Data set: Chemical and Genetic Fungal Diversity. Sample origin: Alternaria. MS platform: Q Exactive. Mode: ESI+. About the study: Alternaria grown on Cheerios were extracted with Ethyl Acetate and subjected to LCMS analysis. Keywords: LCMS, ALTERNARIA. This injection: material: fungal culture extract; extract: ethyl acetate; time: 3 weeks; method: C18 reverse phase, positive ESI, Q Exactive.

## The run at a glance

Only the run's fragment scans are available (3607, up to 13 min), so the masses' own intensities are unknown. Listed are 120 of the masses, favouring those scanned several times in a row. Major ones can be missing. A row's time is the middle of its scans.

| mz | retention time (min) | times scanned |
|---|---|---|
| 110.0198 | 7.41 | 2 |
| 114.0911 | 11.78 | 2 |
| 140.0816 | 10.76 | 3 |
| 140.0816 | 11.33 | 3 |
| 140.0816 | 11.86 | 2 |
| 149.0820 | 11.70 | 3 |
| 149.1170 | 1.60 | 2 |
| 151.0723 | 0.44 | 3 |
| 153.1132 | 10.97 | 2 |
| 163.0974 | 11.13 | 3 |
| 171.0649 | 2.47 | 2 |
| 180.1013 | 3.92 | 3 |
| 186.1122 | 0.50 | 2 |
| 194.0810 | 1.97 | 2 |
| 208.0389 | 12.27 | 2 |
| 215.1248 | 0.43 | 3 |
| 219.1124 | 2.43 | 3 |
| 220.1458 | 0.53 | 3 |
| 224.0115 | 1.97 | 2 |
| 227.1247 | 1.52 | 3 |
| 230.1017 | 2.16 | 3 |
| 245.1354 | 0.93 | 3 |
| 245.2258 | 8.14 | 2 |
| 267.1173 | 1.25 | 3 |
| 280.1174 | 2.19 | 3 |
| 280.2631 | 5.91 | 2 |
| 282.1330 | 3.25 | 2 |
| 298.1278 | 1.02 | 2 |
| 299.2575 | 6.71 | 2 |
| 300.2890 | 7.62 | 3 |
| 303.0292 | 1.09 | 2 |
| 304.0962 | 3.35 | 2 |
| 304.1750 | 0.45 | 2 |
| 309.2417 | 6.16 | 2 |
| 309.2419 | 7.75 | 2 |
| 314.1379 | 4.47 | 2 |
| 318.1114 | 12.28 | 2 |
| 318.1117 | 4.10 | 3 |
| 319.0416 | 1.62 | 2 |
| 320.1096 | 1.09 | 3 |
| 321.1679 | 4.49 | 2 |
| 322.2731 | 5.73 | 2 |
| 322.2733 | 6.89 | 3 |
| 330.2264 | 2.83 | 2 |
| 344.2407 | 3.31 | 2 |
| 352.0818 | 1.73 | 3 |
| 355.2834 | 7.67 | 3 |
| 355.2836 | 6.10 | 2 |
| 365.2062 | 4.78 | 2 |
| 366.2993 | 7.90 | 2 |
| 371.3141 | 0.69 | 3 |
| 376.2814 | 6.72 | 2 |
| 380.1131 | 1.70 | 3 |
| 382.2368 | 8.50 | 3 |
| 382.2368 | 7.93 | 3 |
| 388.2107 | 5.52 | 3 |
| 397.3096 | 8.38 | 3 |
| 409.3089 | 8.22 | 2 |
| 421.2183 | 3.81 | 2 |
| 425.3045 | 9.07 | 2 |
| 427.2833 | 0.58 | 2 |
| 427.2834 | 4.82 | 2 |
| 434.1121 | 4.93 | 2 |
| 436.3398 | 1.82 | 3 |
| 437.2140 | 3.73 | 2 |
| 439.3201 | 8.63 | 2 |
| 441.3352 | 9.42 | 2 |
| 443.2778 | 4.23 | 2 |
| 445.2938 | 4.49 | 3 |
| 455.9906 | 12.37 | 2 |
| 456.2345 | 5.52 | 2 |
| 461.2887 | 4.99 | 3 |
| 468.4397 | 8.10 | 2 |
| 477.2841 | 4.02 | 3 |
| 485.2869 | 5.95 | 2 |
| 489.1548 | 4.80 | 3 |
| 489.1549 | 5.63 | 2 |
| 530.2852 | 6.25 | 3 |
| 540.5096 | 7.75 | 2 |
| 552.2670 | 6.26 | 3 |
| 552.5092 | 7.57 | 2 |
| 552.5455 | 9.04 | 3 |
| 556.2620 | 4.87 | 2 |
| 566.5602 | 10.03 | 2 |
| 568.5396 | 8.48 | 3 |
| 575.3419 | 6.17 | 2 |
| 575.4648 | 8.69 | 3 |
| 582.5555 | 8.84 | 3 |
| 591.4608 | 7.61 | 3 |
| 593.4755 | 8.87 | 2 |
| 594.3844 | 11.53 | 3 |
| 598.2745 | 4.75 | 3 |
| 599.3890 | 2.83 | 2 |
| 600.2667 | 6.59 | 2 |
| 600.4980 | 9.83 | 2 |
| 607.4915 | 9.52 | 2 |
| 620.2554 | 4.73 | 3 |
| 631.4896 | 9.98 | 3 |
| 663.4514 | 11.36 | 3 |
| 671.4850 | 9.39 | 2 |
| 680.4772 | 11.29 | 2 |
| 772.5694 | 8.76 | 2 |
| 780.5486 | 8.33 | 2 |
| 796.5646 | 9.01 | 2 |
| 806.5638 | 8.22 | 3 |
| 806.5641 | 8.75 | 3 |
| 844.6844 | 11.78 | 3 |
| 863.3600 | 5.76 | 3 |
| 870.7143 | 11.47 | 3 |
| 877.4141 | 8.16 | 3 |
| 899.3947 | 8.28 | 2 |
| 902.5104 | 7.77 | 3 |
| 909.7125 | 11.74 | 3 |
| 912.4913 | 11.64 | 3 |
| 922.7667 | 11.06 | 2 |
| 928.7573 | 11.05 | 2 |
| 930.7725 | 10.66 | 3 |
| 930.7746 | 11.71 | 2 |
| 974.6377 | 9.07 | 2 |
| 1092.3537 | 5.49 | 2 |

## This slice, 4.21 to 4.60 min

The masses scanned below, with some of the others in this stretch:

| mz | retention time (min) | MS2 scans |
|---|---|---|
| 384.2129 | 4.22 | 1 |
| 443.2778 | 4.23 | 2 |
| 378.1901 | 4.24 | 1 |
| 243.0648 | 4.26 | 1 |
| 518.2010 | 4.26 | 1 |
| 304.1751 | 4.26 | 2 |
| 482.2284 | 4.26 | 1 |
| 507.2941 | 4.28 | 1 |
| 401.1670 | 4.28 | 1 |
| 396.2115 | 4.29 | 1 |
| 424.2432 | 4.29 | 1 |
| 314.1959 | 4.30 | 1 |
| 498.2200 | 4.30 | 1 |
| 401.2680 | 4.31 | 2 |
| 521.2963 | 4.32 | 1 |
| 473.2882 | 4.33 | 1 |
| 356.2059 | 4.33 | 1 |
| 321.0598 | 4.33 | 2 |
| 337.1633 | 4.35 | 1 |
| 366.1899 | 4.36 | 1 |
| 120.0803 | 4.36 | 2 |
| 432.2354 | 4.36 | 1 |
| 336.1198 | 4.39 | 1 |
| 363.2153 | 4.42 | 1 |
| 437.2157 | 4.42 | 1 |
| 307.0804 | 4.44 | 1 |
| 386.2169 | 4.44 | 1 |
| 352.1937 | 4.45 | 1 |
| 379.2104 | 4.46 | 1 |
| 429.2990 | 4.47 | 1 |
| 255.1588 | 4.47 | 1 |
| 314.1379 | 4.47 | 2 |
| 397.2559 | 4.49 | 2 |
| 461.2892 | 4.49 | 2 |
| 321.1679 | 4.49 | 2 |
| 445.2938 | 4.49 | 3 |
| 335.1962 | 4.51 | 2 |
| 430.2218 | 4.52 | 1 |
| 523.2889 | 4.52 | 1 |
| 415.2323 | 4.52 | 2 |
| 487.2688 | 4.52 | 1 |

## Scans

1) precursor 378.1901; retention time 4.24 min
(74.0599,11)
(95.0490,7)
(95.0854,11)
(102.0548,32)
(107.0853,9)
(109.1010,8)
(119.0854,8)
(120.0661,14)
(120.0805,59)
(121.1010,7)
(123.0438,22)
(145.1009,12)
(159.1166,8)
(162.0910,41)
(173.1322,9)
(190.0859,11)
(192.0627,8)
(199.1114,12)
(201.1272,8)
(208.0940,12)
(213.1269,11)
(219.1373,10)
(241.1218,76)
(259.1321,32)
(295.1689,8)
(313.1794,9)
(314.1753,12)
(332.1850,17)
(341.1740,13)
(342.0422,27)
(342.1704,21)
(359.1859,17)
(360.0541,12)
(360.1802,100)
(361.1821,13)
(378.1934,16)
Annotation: Ion C20H28NO6+, likely [M+H]+ of C20H27NO6; structure open.
Peak assignments:
- 74.0599 C3H8NO+
- 95.0490 C6H7O+
- 95.0854 C7H11+
- 102.0548 C4H8NO2+
- 107.0853 C8H11+
- 109.1010 C8H13+
- 119.0854 C9H11+
- 120.0661 C4H10NO3+
- 120.0805 C8H10N+
- 121.1010 C9H13+
- 123.0438 C7H7O2+
- 145.1009 C11H13+
- 159.1166 C12H15+
- 162.0910 C10H12NO+
- 173.1322 C13H17+
- 190.0859 C11H12NO2+
- 199.1114 C14H15O+
- 201.1272 C14H17O+
- 213.1269 C15H17O+
- 219.1373 C14H19O2+
- 241.1218 C16H17O2+
- 259.1321 C16H19O3+
- 314.1753 C19H24NO3+ loss of CH2O2 + H2O
- 332.1850 C19H26NO4+ loss of CH2O2
- 342.1704 C20H24NO4+ loss of 2 H2O
- 360.1802 C20H26NO5+ loss of H2O
- 378.1934 C20H28NO6+ precursor

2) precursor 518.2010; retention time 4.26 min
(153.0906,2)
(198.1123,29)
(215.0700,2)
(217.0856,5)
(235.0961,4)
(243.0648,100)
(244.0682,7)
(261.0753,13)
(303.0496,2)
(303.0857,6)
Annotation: Ion formula probably C26H32NO10+. This ion alone may not settle the call.
Peak assignments:
- 198.1123 C10H16NO3+
- 217.0856 C13H13O3+
- 243.0648 C14H11O4+
- 261.0753 C14H13O5+
- 303.0857 C16H15O6+

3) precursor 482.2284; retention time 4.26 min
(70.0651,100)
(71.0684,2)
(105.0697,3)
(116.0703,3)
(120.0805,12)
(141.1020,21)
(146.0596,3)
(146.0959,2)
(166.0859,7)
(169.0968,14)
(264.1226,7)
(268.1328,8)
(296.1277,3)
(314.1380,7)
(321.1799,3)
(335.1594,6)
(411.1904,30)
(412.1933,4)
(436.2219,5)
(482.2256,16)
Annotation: Ion C26H32N3O6+, likely [M+H]+ of C26H31N3O6; structure open.
Peak assignments:
- 70.0651 C4H8N+
- 120.0805 C8H10N+
- 141.1020 C7H13N2O+
- 166.0859 C9H12NO2+
- 169.0968 C8H13N2O2+
- 264.1226 C14H18NO4+
- 268.1328 C17H18NO2+
- 314.1380 C18H20NO4+
- 335.1594 C17H23N2O5+
- 411.1904 C23H27N2O5+ loss of C3H5NO
- 436.2219 C25H30N3O4+ loss of CH2O2
- 482.2256 C26H32N3O6+ precursor

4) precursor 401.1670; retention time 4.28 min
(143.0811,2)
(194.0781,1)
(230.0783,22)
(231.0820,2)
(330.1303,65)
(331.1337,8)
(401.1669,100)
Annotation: Ion C19H26N2NaO6+, likely [M+Na]+ of C19H26N2O6; structure open. Likely class: Peptidomimetics.
Structure candidates for C19H26N2O6 [M+Na]+, most likely first:
- CC(=O)NC(Cc1ccccc1)C(=O)OC(C(=O)NC(C)C(=O)O)C(C)C (in silico): 0.12
- other: 0.88
Peak assignments:
- 230.0783 C11H13NNaO3+
- 330.1303 C16H21NNaO5+ loss of C3H5NO
- 401.1669 C19H26N2NaO6+ precursor

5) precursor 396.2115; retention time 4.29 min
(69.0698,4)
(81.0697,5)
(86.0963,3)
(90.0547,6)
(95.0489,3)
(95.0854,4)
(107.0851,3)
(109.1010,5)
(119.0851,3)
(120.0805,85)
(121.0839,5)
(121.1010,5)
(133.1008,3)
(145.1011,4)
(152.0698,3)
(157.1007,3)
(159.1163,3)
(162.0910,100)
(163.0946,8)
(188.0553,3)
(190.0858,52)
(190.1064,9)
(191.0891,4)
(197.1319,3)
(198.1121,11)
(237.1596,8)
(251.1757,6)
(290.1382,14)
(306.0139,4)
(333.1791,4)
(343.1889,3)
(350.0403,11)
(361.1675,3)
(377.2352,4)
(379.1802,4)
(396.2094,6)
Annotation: Comes out with scan 4, and together they fit one molecule, C19H26N2O6, as [M+Na]+ there and [M+NH4]+ here. So this ion is probably C19H30N3O6+.
Peak assignments:
- 81.0697 C6H9+
- 90.0547 C3H8NO2+
- 95.0854 C7H11+
- 109.1010 C8H13+
- 120.0805 C8H10N+
- 121.1010 C9H13+
- 162.0910 C10H12NO+
- 190.0858 C11H12NO2+
- 190.1064 C8H16NO4+
- 198.1121 C10H16NO3+
- 237.1596 C13H21N2O2+
- 251.1757 C14H23N2O2+
- 290.1382 C16H20NO4+
- 396.2094 C19H30N3O6+ precursor

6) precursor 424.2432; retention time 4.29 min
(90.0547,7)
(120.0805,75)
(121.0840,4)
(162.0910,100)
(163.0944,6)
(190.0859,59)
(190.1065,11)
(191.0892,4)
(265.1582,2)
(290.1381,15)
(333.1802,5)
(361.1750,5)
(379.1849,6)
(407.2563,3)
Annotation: Ion C21H34N3O6+, likely [M+NH4]+ of C21H30N2O6; structure open.
Peak assignments:
- 90.0547 C3H8NO2+
- 120.0805 C8H10N+
- 162.0910 C10H12NO+
- 190.0859 C11H12NO2+
- 190.1065 C8H16NO4+
- 290.1381 C16H20NO4+
- 333.1802 C18H25N2O4+ loss of C3H9NO2
- 361.1750 C19H25N2O5+
- 379.1849 C19H27N2O6+ loss of C2H7N

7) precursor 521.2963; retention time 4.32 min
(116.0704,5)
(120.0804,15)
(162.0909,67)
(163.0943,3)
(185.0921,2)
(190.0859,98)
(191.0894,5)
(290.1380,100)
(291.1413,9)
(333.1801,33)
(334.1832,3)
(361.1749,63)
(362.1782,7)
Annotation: Candidate ion formulas, none certain: C26H41N4O7+, score 0.10. Small ions: 120.0804 C8H10N+.

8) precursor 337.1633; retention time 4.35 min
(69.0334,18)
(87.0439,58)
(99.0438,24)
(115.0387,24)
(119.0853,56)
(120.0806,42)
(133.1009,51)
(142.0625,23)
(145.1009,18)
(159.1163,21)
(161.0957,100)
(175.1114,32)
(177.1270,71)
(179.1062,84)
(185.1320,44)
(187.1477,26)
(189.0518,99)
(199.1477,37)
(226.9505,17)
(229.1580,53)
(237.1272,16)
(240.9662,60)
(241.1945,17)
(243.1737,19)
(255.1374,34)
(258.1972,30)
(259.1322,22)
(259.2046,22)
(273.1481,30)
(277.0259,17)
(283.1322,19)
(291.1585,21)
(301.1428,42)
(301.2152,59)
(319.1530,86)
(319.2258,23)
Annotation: Mass differences fit H2O to 319.1530, 2 H2O to 301.1428, CH2O2 + H2O to 273.1481, C6H10O5 to 175.1114. Small ions: 159.1163 C12H15+, 145.1009 C11H13+, 133.1009 C10H13+, 120.0806 C8H10N+, 119.0853 C9H11+, 115.0387 C5H7O3+, 99.0438 C5H7O2+, 87.0439 C4H7O2+, 69.0334 C4H5O+.

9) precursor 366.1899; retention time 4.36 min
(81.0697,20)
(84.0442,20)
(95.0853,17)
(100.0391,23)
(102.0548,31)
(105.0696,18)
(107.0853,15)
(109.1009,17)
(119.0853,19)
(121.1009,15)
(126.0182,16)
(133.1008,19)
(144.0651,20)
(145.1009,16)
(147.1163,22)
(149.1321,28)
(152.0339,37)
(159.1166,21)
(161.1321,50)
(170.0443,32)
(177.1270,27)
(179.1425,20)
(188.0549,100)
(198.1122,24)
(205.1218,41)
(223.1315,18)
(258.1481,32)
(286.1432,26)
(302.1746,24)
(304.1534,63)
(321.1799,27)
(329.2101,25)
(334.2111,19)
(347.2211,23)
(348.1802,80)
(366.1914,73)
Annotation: Ion C19H28NO6+, likely [M+H]+ of C19H27NO6; structure open.
Peak assignments:
- 81.0697 C6H9+
- 84.0442 C4H6NO+
- 95.0853 C7H11+
- 100.0391 C4H6NO2+
- 102.0548 C4H8NO2+
- 105.0696 C8H9+
- 107.0853 C8H11+
- 109.1009 C8H13+
- 119.0853 C9H11+
- 121.1009 C9H13+
- 126.0182 C5H4NO3+
- 133.1008 C10H13+
- 144.0651 C6H10NO3+
- 145.1009 C11H13+
- 147.1163 C11H15+
- 149.1321 C11H17+
- 152.0339 C7H6NO3+
- 159.1166 C12H15+
- 161.1321 C12H17+
- 170.0443 C7H8NO4+
- 177.1270 C12H17O+
- 179.1425 C12H19O+
- 188.0549 C7H10NO5+
- 198.1122 C10H16NO3+
- 205.1218 C13H17O2+
- 223.1315 C13H19O3+
- 258.1481 C16H20NO2+
- 286.1432 C17H20NO3+
- 302.1746 C18H24NO3+ loss of CH2O2 + H2O
- 304.1534 C17H22NO4+ loss of C2H6O2
- 348.1802 C19H26NO5+ loss of H2O
- 366.1914 C19H28NO6+ precursor

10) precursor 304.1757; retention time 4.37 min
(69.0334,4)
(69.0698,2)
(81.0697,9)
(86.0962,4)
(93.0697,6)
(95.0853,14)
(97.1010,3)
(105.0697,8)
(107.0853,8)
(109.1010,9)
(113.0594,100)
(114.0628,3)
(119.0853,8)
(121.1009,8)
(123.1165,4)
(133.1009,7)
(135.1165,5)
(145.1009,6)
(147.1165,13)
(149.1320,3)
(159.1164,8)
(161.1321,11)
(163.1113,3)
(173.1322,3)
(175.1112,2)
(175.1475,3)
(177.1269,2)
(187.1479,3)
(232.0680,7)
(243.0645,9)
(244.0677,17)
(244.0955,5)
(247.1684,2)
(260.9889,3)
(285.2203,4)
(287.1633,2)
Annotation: Ion formula probably C14H26NO6+. This scan alone may not settle the call.
Peak assignments:
- 81.0697 C6H9+
- 93.0697 C7H9+
- 95.0853 C7H11+
- 105.0697 C8H9+
- 107.0853 C8H11+
- 109.1010 C8H13+
- 113.0594 C6H9O2+
- 119.0853 C9H11+
- 121.1009 C9H13+
- 133.1009 C10H13+
- 135.1165 C10H15+
- 145.1009 C11H13+
- 147.1165 C11H15+
- 159.1164 C12H15+
- 161.1321 C12H17+

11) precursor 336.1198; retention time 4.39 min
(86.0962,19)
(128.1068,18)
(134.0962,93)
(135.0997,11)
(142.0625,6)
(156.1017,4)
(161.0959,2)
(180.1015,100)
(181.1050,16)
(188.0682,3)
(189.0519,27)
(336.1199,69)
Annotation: Ion C18H19NNaO4+, likely [M+Na]+ of C18H19NO4; structure open. Likely class: Carboxylic acids and derivatives. This ion alone may not settle the call.
Peak assignments:
- 86.0962 C5H12N+
- 128.1068 C7H14NO+
- 134.0962 C9H12N+
- 142.0625 C8H9NNa+
- 156.1017 C8H14NO2+
- 180.1015 C10H14NO2+
- 189.0519 C9H10NaO3+
- 336.1199 C18H19NNaO4+ precursor

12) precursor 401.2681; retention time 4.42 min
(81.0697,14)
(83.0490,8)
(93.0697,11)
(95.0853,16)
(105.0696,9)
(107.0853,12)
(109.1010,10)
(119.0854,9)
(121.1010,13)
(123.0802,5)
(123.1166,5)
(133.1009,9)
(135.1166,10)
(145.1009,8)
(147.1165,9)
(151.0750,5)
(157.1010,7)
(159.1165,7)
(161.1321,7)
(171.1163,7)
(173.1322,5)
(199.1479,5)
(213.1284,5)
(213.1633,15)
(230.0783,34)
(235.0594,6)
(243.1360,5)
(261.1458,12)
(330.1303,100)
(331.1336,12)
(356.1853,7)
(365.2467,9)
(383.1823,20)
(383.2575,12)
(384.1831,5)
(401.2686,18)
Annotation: Composition C25H37O4+; not identified further.

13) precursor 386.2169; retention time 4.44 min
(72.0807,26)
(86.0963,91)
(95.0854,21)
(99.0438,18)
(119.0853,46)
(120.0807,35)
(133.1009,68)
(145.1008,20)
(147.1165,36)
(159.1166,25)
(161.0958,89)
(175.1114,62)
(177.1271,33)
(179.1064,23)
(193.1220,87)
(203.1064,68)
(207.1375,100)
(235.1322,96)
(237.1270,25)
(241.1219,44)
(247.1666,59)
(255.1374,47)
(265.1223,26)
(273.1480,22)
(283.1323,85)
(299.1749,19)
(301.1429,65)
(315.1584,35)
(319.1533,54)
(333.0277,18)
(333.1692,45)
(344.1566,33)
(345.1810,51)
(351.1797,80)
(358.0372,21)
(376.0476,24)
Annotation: Composition C19H32NO7+; not identified further.
Peak assignments:
- 95.0854 C7H11+
- 99.0438 C5H7O2+
- 119.0853 C9H11+
- 133.1009 C10H13+
- 145.1008 C11H13+
- 147.1165 C11H15+
- 159.1166 C12H15+
- 161.0958 C11H13O+
- 175.1114 C12H15O+
- 177.1271 C12H17O+
- 179.1064 C11H15O2+
- 193.1220 C12H17O2+
- 203.1064 C13H15O2+
- 207.1375 C13H19O2+
- 235.1322 C14H19O3+
- 237.1270 C17H17O+
- 241.1219 C16H17O2+
- 255.1374 C17H19O2+
- 273.1480 C17H21O3+
- 283.1323 C18H19O3+
- 301.1429 C18H21O4+
- 315.1584 C19H23O4+
- 319.1533 C18H23O5+
- 333.1692 C19H25O5+ loss of 2 H2O + NH3
- 351.1797 C19H27O6+ loss of H2O + NH3

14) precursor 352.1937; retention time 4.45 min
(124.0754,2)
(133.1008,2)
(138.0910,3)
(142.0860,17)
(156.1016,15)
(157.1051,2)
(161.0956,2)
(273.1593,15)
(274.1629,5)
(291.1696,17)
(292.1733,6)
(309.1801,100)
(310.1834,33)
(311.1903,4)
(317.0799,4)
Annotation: Ion formula probably C18H27N2O5+. What was isolated is the M+1 isotope of that ion.

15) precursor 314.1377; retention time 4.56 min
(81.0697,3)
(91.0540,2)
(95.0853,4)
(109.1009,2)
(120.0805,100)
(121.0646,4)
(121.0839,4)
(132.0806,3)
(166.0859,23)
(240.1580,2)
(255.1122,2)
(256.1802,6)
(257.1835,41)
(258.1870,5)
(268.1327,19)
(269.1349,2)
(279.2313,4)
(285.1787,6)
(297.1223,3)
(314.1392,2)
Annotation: Elutes with scan 11, and the two masses fit one molecule, C18H19NO4, as [M+Na]+ there and [M+H]+ here. That would make the ion C18H20NO4+.
Structure candidates for C18H19NO4 [M+H]+, most likely first:
- O=C(NC(Cc1ccccc1)C(=O)O)C(O)Cc1ccccc1 (in silico): 0.14
- O=C(O)C(Cc1ccccc1)NC1OC(=O)C2C3C=CC(C3)C12: 0.05
- other: 0.81
Peak assignments:
- 95.0853 C7H11+
- 120.0805 C8H10N+
- 121.0646 C8H9O+
- 166.0859 C9H12NO2+
- 268.1327 C17H18NO2+ loss of CH2O2
- 314.1392 C18H20NO4+ precursor

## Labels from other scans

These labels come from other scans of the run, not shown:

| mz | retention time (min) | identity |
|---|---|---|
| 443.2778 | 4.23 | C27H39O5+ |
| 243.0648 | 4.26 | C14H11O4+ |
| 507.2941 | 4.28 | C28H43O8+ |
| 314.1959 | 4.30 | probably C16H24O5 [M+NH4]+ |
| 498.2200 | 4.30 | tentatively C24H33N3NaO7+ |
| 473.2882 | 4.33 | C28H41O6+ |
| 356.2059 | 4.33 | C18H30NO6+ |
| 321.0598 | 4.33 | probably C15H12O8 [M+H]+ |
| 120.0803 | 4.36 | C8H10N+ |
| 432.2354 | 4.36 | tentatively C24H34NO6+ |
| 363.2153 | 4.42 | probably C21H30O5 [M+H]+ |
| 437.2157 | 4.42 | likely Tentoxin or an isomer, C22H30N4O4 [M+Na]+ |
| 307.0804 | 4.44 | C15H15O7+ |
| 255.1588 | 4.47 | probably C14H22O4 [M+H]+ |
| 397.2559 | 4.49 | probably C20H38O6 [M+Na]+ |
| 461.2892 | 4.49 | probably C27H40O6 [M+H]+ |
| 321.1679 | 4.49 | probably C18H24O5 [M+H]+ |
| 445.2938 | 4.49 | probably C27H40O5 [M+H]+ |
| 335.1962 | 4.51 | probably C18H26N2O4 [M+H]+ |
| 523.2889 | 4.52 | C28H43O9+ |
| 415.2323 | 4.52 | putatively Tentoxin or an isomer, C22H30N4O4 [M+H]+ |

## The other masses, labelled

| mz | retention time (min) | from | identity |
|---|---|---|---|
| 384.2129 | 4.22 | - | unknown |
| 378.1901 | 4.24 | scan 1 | probably C20H27NO6 [M+H]+ |
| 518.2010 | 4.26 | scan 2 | tentatively C26H32NO10+ |
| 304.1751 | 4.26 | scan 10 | tentatively C14H26NO6+ |
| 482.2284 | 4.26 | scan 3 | probably C26H31N3O6 [M+H]+ |
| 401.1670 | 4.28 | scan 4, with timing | probably [M+Na]+ of the molecule that gives 396.2115 (C19H26N2O6) |
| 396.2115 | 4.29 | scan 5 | probably C19H26N2O6 [M+NH4]+ |
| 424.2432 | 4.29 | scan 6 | probably C21H30N2O6 [M+NH4]+ |
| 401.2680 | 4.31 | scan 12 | probably C25H37O4+ |
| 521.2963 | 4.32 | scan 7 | unknown |
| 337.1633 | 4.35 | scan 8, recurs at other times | unknown (perhaps background, or a peak's tail) |
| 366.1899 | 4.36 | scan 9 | probably C19H27NO6 [M+H]+ |
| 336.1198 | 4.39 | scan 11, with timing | probably [M+Na]+ of the molecule that gives 314.1379 (C18H19NO4) |
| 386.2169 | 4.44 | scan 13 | C19H32NO7+ |
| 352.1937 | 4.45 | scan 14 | perhaps an isotope peak of C18H27N2O5+ |
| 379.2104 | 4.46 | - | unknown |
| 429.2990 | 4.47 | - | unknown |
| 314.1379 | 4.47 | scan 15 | probably C18H19NO4 [M+H]+ |
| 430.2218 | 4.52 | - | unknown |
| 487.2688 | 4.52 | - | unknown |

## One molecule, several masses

- At 4.29 min, 2 masses probably come from one molecule, C19H26N2O6: 396.2115 [M+NH4]+ and 401.1670 [M+Na]+.
- At 4.47 min, 2 masses probably come from one molecule, C18H19NO4: 314.1379 [M+H]+ and 336.1198 [M+Na]+.